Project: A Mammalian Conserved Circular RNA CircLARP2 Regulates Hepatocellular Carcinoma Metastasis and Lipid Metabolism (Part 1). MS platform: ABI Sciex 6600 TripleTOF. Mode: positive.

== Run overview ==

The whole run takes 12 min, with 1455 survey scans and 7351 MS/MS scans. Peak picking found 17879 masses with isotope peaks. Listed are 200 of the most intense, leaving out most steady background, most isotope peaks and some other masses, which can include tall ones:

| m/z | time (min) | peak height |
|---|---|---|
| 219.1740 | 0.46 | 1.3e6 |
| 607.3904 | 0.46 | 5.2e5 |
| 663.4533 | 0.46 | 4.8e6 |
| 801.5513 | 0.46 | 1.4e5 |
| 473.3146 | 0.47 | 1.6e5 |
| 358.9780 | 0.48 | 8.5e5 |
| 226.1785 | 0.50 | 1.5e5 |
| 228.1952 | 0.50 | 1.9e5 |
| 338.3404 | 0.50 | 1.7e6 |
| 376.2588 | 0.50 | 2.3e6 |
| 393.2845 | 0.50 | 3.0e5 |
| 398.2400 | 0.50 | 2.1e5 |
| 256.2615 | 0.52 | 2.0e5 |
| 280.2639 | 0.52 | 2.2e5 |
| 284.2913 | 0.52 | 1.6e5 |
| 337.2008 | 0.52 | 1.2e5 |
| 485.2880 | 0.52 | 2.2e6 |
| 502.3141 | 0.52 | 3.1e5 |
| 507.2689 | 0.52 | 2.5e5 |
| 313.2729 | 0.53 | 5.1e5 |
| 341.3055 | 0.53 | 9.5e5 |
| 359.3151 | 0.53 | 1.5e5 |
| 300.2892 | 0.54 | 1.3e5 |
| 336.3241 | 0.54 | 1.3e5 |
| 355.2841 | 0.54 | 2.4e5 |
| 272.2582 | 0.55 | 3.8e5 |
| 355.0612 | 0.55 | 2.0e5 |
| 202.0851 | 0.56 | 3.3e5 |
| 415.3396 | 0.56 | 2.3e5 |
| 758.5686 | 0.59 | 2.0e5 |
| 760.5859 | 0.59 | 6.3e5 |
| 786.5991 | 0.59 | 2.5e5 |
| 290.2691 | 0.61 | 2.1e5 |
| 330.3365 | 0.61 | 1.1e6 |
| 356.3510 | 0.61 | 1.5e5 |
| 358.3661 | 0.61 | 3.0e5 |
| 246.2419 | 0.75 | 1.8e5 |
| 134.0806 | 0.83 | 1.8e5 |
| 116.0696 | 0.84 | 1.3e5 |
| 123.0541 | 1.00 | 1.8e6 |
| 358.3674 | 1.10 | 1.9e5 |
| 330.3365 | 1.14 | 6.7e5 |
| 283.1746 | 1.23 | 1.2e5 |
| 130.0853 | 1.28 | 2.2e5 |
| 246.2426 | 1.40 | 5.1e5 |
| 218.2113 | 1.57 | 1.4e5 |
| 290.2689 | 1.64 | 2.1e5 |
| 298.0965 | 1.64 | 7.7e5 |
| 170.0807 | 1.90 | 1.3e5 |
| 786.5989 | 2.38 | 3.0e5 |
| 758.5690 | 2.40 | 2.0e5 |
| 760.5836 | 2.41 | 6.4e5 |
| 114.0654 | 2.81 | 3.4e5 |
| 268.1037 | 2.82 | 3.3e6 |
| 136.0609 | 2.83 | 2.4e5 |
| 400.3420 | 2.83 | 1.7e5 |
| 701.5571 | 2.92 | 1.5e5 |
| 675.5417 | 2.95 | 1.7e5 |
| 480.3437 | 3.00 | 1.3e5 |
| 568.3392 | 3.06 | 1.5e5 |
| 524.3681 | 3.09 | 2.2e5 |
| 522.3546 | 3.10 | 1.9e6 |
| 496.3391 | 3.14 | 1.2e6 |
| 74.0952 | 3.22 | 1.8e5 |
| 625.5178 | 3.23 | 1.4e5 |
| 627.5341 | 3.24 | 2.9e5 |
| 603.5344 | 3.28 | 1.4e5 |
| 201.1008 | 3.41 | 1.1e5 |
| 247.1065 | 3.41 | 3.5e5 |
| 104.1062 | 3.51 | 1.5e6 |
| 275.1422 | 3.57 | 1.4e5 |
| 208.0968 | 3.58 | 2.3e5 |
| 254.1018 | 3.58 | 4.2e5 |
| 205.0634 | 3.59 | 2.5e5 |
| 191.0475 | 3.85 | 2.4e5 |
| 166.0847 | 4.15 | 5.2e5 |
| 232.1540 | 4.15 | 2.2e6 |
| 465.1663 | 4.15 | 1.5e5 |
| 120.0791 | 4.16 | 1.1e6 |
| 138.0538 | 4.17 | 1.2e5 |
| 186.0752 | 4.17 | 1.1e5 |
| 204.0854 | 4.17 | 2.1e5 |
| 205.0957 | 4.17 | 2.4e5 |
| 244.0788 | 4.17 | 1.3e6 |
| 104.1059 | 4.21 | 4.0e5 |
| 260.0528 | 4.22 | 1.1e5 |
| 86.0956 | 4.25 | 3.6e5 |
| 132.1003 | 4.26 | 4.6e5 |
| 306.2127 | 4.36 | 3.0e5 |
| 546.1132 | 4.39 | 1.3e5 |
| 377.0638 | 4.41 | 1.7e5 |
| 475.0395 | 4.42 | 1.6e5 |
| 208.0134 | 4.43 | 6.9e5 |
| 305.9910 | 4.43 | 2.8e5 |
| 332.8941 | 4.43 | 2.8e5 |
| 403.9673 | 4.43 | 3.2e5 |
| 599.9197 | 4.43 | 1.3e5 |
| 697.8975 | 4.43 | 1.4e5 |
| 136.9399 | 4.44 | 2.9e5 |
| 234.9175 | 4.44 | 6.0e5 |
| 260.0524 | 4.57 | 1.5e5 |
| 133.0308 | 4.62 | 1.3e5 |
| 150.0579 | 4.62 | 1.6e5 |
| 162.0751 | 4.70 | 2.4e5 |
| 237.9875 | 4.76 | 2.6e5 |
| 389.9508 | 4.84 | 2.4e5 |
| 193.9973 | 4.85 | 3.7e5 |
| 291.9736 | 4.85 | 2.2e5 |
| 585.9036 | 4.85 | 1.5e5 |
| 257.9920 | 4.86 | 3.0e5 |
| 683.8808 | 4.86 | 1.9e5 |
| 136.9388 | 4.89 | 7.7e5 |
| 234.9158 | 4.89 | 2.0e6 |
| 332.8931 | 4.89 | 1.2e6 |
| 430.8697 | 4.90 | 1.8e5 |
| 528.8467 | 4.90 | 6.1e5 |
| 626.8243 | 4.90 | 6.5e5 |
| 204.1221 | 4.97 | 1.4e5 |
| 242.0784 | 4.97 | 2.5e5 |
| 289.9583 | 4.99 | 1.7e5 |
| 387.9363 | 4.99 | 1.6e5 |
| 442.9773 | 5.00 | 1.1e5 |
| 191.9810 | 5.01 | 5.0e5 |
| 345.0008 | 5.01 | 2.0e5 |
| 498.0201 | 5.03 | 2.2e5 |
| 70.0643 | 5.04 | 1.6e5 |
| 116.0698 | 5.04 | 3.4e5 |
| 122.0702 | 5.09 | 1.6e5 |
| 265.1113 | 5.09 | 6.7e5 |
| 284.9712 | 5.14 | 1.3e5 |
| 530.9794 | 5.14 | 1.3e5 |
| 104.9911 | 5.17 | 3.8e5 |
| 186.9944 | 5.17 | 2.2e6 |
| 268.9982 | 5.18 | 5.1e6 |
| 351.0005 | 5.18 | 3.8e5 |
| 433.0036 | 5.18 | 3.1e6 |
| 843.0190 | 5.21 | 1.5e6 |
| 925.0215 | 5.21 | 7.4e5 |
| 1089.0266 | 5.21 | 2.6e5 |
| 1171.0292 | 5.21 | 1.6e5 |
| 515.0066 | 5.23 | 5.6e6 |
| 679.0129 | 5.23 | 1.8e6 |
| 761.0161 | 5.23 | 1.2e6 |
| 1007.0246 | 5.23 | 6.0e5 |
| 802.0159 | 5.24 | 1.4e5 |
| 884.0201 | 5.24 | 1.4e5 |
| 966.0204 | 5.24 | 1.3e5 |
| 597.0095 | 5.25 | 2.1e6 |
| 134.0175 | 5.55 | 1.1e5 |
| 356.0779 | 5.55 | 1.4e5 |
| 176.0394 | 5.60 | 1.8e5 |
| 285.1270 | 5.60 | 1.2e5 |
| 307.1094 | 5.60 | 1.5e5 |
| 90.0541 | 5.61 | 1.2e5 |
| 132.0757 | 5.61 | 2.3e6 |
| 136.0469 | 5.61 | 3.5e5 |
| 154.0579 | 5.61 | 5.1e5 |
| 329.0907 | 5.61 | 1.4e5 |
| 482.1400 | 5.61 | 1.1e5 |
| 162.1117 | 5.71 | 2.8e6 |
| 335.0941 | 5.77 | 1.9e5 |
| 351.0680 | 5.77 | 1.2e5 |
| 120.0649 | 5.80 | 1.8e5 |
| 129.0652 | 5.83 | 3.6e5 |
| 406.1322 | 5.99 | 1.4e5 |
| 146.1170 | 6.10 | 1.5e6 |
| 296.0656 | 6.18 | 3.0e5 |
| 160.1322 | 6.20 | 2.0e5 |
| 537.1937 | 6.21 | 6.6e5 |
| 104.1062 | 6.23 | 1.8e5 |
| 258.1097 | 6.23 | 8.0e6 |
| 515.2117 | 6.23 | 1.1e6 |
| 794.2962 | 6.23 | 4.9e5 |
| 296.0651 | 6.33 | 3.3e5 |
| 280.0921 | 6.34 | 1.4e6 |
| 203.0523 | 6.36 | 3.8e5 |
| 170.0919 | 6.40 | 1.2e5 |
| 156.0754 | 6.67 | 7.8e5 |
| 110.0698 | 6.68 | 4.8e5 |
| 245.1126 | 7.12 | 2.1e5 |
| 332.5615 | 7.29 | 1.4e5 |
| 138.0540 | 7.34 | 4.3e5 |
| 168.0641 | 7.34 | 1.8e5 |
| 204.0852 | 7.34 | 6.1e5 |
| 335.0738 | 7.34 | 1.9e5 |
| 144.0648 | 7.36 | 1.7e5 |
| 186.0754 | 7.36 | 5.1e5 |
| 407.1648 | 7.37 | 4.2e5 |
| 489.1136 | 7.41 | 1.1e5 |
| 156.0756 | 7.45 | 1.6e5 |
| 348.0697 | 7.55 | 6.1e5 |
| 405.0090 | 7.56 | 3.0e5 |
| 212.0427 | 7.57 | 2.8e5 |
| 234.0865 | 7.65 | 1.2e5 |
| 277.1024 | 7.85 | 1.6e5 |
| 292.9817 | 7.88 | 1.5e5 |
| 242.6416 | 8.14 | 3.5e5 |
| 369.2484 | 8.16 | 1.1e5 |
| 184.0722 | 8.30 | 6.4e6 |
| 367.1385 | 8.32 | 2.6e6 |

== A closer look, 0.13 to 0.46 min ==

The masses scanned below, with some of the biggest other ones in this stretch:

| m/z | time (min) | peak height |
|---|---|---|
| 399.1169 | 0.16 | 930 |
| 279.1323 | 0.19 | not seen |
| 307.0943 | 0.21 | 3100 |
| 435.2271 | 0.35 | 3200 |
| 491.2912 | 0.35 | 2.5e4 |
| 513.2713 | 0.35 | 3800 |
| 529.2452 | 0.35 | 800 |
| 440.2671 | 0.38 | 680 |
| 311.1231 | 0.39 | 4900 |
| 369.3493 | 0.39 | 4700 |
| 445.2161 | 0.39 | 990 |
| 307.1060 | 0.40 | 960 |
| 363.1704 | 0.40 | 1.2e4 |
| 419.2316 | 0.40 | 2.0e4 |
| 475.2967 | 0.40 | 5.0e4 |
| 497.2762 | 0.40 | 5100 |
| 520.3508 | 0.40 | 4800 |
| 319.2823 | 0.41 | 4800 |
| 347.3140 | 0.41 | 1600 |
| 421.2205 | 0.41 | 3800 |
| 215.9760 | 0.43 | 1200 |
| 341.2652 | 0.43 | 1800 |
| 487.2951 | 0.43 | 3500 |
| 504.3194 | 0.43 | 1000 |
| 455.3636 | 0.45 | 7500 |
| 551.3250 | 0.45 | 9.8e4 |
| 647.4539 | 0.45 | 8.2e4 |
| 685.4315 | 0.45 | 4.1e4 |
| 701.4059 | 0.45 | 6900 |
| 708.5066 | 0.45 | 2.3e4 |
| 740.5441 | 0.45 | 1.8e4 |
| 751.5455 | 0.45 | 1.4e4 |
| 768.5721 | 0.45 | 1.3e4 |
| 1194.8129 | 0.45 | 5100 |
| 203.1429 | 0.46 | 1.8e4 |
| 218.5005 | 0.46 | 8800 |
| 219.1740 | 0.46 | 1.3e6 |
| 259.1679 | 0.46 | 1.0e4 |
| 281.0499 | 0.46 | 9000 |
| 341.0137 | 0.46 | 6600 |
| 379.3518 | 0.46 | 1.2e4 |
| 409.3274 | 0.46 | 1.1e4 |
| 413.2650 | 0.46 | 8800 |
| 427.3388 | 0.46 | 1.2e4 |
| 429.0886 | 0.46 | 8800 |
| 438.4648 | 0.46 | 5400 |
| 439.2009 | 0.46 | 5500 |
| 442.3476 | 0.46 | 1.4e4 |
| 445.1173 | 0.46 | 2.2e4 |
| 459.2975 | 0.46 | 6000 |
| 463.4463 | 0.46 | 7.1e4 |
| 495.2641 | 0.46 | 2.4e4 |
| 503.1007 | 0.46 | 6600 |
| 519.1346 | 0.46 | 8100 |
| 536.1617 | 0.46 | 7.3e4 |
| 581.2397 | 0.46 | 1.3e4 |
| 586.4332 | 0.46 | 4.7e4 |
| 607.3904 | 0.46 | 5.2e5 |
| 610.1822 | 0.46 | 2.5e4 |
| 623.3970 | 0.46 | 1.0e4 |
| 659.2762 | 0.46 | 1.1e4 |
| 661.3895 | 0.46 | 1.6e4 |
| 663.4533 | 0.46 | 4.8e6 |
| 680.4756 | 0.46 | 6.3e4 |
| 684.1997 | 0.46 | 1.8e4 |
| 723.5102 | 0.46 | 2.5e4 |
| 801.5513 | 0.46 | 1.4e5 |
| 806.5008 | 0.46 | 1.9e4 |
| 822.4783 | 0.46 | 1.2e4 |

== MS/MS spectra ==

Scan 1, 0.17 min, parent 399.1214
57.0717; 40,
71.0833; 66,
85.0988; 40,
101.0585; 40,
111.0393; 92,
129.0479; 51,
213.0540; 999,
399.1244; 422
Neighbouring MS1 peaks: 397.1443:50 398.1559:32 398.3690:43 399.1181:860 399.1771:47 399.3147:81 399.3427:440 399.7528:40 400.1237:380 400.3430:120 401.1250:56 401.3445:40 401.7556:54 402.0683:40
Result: Formula: undetermined. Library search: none.

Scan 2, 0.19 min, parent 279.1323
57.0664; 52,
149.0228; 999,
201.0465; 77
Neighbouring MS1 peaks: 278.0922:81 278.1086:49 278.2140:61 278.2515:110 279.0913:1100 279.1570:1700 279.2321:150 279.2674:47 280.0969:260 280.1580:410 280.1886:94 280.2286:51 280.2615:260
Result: Formula candidates: C14H19N2O4+ 0.47. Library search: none.

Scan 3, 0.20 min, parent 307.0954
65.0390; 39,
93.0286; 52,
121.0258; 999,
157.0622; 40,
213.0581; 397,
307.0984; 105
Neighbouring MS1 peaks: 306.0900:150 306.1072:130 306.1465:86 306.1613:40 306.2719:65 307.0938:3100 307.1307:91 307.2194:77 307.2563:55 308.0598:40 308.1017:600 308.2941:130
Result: Composition C19H15O4+; not identified further. A better scan would help confirm this. Some main peaks are unassigned, so the spectrum may be mixed.

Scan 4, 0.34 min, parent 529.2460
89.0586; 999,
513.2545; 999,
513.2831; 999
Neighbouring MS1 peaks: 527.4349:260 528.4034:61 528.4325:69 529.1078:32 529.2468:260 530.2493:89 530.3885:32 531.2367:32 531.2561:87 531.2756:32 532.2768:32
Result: Composition C28H43KO5P+; not identified further. Another ion of the same compound would help confirm this.

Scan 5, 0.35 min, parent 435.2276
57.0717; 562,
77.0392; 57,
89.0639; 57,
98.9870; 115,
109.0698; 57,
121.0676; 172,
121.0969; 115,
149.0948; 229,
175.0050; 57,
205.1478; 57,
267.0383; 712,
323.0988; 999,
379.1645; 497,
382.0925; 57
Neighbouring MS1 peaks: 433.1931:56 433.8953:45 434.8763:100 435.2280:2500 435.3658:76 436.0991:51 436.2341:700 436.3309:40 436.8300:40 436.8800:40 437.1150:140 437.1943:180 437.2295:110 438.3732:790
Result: Losses from the precursor: C4H8 to 379.1645. Fragments with one fitting formula: 77.0392 C6H5+. Formula: undetermined. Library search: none.

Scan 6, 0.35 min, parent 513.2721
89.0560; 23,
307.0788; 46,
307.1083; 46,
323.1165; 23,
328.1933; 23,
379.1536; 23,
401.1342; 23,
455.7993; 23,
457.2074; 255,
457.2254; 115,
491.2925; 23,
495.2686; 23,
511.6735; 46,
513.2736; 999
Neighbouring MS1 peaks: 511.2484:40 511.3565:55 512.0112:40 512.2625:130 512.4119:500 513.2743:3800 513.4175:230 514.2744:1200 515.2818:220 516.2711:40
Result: Elutes with scan 4, and the two masses fit one molecule, C28H43O5P, as [M+K]+ there and [M+Na]+ here. The ion is then C28H43NaO5P+.
Annotated peaks: 457.2074 C24H35NaO5P+; 513.2736 C28H43NaO5P+ precursor

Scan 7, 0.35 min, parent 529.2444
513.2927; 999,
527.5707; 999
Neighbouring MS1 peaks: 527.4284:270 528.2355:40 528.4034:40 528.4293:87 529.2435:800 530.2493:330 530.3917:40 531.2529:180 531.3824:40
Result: Elutes with scan 6, and together they fit one molecule, C28H43O5P, as [M+Na]+ there and [M+K]+ here. The ion is then C28H43KO5P+.

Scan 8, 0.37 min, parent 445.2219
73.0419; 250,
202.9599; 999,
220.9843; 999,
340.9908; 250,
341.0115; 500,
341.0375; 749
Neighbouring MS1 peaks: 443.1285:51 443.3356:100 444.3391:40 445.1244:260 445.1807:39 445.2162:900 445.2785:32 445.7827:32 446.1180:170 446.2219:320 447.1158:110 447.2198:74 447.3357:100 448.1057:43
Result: Tentative composition C20H38NaO7S+. Another ion of the same compound would help confirm this.

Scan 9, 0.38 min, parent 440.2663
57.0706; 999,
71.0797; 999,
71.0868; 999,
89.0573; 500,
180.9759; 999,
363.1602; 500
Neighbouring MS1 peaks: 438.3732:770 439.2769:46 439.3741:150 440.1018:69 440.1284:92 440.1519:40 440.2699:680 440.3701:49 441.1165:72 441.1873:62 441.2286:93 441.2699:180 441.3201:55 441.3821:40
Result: Tentatively Docusate, CCCCC(CC)COC(=O)CC(C(=O)OCC(CC)CCCC)S(=O)(=O)O (C20H38O7S, [M+NH4]+). Some main peaks are unassigned, so the spectrum may be mixed.

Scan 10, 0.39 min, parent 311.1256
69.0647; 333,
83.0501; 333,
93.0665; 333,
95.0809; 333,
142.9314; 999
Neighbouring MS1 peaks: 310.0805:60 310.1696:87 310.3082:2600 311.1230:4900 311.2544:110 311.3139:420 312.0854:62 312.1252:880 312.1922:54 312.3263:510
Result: Tentative composition C19H19O4+. Possibly formed in the source. Some main peaks are unassigned, so the spectrum may be mixed.

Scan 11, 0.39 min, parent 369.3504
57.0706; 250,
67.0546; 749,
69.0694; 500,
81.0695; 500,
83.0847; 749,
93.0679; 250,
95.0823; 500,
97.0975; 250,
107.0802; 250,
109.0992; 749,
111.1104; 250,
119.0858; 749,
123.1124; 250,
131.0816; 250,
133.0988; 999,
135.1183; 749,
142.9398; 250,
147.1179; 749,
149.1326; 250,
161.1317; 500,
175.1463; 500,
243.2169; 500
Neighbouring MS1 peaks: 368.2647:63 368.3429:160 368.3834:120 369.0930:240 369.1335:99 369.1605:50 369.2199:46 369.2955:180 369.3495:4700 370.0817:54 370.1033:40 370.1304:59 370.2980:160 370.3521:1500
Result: Fragments with one fitting formula: 149.1326 C11H17+, 119.0858 C9H11+, 107.0802 C3H11N2O2+, 83.0847 C6H11+, 69.0694 C5H9+, 67.0546 C5H7+, 57.0706 C4H9+. Formula: undetermined. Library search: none.

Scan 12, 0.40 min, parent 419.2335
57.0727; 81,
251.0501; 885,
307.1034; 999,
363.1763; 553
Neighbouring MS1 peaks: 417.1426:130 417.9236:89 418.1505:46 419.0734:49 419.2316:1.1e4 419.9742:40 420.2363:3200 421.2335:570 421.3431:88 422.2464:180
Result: Composition C24H36O4P+; not identified further. Possibly formed in the source. Some main peaks are unassigned, so the spectrum may be mixed.

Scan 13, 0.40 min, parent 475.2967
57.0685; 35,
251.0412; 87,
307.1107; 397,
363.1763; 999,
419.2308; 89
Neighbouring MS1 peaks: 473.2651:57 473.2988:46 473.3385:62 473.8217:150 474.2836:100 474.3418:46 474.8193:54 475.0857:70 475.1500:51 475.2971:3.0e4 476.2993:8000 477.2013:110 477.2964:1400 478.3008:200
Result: Composition C28H44O4P+; not identified further. A better scan would help confirm this. Some main peaks are unassigned, so the spectrum may be mixed.

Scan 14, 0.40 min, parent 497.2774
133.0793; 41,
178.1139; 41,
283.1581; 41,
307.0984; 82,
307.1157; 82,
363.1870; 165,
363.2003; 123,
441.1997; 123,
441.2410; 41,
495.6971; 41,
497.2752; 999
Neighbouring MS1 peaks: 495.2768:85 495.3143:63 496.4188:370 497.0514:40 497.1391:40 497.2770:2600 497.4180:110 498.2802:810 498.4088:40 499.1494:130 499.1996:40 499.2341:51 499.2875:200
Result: Composition C28H43NaO4P+; not identified further. Another ion of the same compound would help confirm this.

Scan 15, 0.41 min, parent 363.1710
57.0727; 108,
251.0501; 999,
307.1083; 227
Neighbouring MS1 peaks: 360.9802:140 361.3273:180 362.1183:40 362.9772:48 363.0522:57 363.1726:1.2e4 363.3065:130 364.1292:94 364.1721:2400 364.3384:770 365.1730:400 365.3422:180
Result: Composition C20H28O4P+; not identified further. A better scan would help confirm this. Some main peaks are unassigned, so the spectrum may be mixed.

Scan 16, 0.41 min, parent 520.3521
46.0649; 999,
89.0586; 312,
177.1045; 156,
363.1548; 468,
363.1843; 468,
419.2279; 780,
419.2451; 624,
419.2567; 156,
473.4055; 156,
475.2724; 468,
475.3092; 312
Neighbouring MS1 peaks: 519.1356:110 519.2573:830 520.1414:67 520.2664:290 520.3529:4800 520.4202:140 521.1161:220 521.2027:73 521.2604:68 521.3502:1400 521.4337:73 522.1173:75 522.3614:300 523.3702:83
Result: Fragments with one fitting formula: 89.0586 C4H9O2+, 46.0649 C2H8N+. Commonly read as 89.0586 (polyethylene glycol unit), though other structures fit. Formula: undetermined. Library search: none.

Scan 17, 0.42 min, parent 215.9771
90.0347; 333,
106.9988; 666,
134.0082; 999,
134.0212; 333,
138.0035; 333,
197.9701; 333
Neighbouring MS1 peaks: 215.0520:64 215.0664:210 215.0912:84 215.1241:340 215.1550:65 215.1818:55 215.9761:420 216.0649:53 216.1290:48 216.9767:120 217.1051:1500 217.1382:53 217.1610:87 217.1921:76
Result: Tentative composition C7H6NO3S2+. Some main peaks are unassigned, so the spectrum may be mixed.

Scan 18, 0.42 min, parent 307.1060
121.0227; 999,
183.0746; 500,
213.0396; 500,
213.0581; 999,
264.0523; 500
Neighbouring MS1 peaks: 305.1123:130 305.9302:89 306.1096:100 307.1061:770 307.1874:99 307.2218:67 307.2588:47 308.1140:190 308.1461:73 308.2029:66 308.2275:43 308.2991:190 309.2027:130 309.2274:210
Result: Elutes with scan 15, whose fragments include this mass, so it may be a piece formed before the scan. Without that clue: Tentative composition C16H20O4P+. Possibly formed in the source. Some main peaks are unassigned, so the spectrum may be mixed.

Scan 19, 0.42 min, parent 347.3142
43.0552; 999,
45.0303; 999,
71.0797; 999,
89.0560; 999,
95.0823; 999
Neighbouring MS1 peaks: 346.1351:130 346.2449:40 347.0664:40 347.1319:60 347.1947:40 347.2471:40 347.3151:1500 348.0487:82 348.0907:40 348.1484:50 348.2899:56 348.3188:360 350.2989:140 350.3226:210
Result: Tentative composition C20H43O4+. A better scan would help confirm this. Some main peaks are unassigned, so the spectrum may be mixed.

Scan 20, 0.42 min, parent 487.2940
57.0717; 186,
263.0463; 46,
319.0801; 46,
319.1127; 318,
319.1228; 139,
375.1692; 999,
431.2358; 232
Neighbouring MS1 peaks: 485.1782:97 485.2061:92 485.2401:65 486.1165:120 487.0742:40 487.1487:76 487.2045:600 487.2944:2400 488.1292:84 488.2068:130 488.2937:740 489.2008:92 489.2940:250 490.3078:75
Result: Tentatively CC(C)(C)c1cc2c(c(C(C)(C)C)c1)OP(=O)(O)Oc1c(cc(C(C)(C)C)cc1C(C)(C)C)C2 (C29H43O4P, [M+H]+). (p = 0.52).
Chance of each structure for C29H43O4P [M+H]+: CC(C)(C)c1cc2c(c(C(C)(C)C)c1)OP(=O)(O)Oc1c(cc(C(C)(C)C)cc1C(C)(C)C)C2, p=52%; CC(C)(C)c1ccc2c(C(C)(C)C)c1Cc1c(C(C)(C)C)ccc(c1C(C)(C)C)OP(=O)(O)O2, p=4%; COP1(=O)Oc2c(cc(C(C)(C)C)cc2C(C)(C)C)-c2cc(C(C)(C)C)cc(C(C)(C)C)c2O1, p=4%; CC(C)(C)c1cc2c(c(C(C)(C)C)c1)Cc1c(cc(C(C)(C)C)cc1C(C)(C)C)OP(=O)(O)O2, p=4%; none of these, p=36%
Annotated peaks: 375.1692 C21H28O4P+; 431.2358 C25H36O4P+

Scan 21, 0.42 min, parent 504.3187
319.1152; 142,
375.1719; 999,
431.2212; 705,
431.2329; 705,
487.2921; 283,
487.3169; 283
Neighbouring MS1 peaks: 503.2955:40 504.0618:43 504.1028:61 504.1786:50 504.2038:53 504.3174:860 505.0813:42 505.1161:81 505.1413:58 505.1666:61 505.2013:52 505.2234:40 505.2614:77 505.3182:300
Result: Tentative composition C29H44NO6+. The selected precursor is its M+2 isotope peak.

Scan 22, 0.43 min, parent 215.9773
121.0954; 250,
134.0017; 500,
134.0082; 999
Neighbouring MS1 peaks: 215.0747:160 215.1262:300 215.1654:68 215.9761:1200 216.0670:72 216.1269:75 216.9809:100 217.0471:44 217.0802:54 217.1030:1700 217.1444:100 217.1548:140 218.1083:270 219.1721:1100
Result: Composition C7H6NO3S2+; not identified further. A better scan would help confirm this. Some main peaks are unassigned, so the spectrum may be mixed.

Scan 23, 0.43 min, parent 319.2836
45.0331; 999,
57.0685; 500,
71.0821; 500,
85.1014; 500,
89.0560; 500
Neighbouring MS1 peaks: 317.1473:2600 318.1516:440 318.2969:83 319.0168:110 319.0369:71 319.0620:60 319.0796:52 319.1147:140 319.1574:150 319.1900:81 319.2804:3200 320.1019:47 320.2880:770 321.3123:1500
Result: [M+H]+ of C18H38O4; probably Triethylene Glycol Monododecyl Ether, CCCCCCCCCCCCOCCOCCOCCO or a near isomer. (p = 0.80).
Annotated peaks: 45.0331 C2H5O+; 57.0685 C4H9+; 85.1014 C6H13+

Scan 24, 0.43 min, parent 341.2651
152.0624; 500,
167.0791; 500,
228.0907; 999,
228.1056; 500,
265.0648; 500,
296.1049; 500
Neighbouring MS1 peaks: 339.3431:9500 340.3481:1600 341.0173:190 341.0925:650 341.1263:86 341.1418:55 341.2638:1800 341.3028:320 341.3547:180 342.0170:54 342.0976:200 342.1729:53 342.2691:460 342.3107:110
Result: Comes out with scan 23, and the two masses fit one molecule, C18H38O4, as [M+H]+ there and [M+Na]+ here. The ion is then C18H38NaO4+.

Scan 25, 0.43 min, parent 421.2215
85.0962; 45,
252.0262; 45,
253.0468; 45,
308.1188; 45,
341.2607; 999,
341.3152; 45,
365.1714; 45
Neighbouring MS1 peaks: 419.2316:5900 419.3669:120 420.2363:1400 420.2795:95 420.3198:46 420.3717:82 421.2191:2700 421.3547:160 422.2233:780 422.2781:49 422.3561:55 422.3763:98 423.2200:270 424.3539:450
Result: Composition C18H38NaO7S+; not identified further. Another ion of the same compound would help confirm this. Some main peaks are unassigned, so the spectrum may be mixed.

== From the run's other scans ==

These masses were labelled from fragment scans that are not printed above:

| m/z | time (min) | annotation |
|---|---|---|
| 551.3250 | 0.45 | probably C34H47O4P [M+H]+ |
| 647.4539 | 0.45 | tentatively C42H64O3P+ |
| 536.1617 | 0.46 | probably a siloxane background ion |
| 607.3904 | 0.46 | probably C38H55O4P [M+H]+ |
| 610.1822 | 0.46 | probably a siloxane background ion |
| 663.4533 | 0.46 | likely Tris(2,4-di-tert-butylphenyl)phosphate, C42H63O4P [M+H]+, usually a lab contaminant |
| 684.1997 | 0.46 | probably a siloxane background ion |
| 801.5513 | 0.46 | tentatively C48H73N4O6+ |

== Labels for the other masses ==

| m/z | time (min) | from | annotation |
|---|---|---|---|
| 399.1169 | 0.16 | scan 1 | not assigned |
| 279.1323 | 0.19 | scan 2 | not assigned |
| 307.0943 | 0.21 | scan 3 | probably C19H15O4+ (the spectrum may be mixed) |
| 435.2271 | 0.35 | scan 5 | not assigned |
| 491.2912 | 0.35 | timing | probably [M+H]+ of the molecule that gives 513.2713 (C28H43O5P) |
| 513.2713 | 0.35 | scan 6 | probably C28H43O5P [M+Na]+ |
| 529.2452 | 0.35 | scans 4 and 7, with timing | probably [M+K]+ of the molecule that gives 513.2713 (C28H43O5P) |
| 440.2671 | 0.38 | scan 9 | tentatively Docusate, C20H38O7S [M+NH4]+ (the spectrum may be mixed), usually a lab contaminant |
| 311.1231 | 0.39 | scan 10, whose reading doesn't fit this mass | not assigned |
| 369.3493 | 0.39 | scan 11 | not assigned |
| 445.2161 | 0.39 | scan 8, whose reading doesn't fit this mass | not assigned |
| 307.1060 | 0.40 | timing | probably an in-source fragment of the molecule that gives 363.1704 (C20H28O4P+) |
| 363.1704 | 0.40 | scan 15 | probably C20H28O4P+ (the spectrum may be mixed) |
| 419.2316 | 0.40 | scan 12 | probably C24H36O4P+ (the spectrum may be mixed) |
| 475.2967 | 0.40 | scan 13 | probably C28H44O4P+ (the spectrum may be mixed) |
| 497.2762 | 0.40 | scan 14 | probably C28H43NaO4P+ |
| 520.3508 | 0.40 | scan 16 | not assigned |
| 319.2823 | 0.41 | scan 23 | likely Triethylene Glycol Monododecyl Ether or an isomer, C18H38O4 [M+H]+, usually a lab contaminant |
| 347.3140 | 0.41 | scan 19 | tentatively C20H43O4+ (the spectrum may be mixed) |
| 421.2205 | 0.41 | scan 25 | probably C18H38NaO7S+ (the spectrum may be mixed) |
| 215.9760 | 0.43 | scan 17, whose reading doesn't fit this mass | not assigned |
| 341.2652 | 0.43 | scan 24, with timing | probably [M+Na]+ of the molecule that gives 319.2823 (likely Triethylene Glycol Monododecyl Ether or an isomer), usually a lab contaminant |
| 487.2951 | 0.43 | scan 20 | tentatively CC(C)(C)c1cc2c(c(C(C)(C)C)c1)OP(=O)(O)Oc1c(cc(C(C)(C)C)cc1C(C)(C)C)C2, C29H43O4P [M+H]+, usually a lab contaminant |
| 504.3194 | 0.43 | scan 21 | perhaps an isotope peak of C29H44NO6+ |
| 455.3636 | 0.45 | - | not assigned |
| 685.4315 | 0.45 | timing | probably [M+Na]+ of the molecule that gives 663.4533 (likely Tris(2,4-di-tert-butylphenyl)phosphate), usually a lab contaminant |
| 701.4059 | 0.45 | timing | probably [M+K]+ of the molecule that gives 663.4533 (likely Tris(2,4-di-tert-butylphenyl)phosphate), usually a lab contaminant |
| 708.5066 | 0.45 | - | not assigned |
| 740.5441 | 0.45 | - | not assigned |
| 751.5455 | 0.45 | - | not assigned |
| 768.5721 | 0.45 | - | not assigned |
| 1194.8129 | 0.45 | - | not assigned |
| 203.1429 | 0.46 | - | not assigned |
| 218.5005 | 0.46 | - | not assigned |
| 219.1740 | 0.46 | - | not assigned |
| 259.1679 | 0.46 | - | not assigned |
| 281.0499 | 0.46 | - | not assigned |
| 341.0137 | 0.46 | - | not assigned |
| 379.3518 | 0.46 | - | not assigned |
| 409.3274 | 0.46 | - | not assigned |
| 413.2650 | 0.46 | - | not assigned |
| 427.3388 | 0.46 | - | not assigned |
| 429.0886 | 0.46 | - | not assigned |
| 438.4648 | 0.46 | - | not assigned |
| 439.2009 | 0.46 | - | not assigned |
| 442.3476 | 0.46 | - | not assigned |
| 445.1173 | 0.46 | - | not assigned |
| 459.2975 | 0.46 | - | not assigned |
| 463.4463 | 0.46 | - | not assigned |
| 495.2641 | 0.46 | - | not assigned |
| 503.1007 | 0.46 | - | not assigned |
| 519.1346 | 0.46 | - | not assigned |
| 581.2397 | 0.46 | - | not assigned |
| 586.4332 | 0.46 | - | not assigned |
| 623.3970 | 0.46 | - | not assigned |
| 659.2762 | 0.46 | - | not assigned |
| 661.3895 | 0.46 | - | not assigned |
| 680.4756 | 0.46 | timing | probably [M+NH4]+ of the molecule that gives 663.4533 (likely Tris(2,4-di-tert-butylphenyl)phosphate), usually a lab contaminant |
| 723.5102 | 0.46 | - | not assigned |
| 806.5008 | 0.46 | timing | probably [M+Na]+ of the molecule that gives 801.5513 (tentatively C48H69N3O6) |
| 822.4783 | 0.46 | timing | probably [M+K]+ of the molecule that gives 801.5513 (tentatively C48H69N3O6) |

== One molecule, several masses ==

- At 0.35 min, 3 masses probably come from one molecule, C28H43O5P: 513.2713 [M+Na]+, 491.2912 [M+H]+ and 529.2452 [M+K]+.
- At 0.41 min, 2 masses probably come from one molecule, likely Triethylene Glycol Monododecyl Ether or an isomer (C18H38O4), usually a lab contaminant: 319.2823 [M+H]+ and 341.2652 [M+Na]+.
- At 0.46 min, 4 masses probably come from one molecule, likely Tris(2,4-di-tert-butylphenyl)phosphate (C42H63O4P), usually a lab contaminant: 663.4533 [M+H]+, 685.4315 [M+Na]+, 680.4756 [M+NH4]+ and 701.4059 [M+K]+.
- At 0.46 min, 3 masses probably come from one molecule, C48H69N3O6: 801.5513 [M+NH4]+, 806.5008 [M+Na]+ and 822.4783 [M+K]+.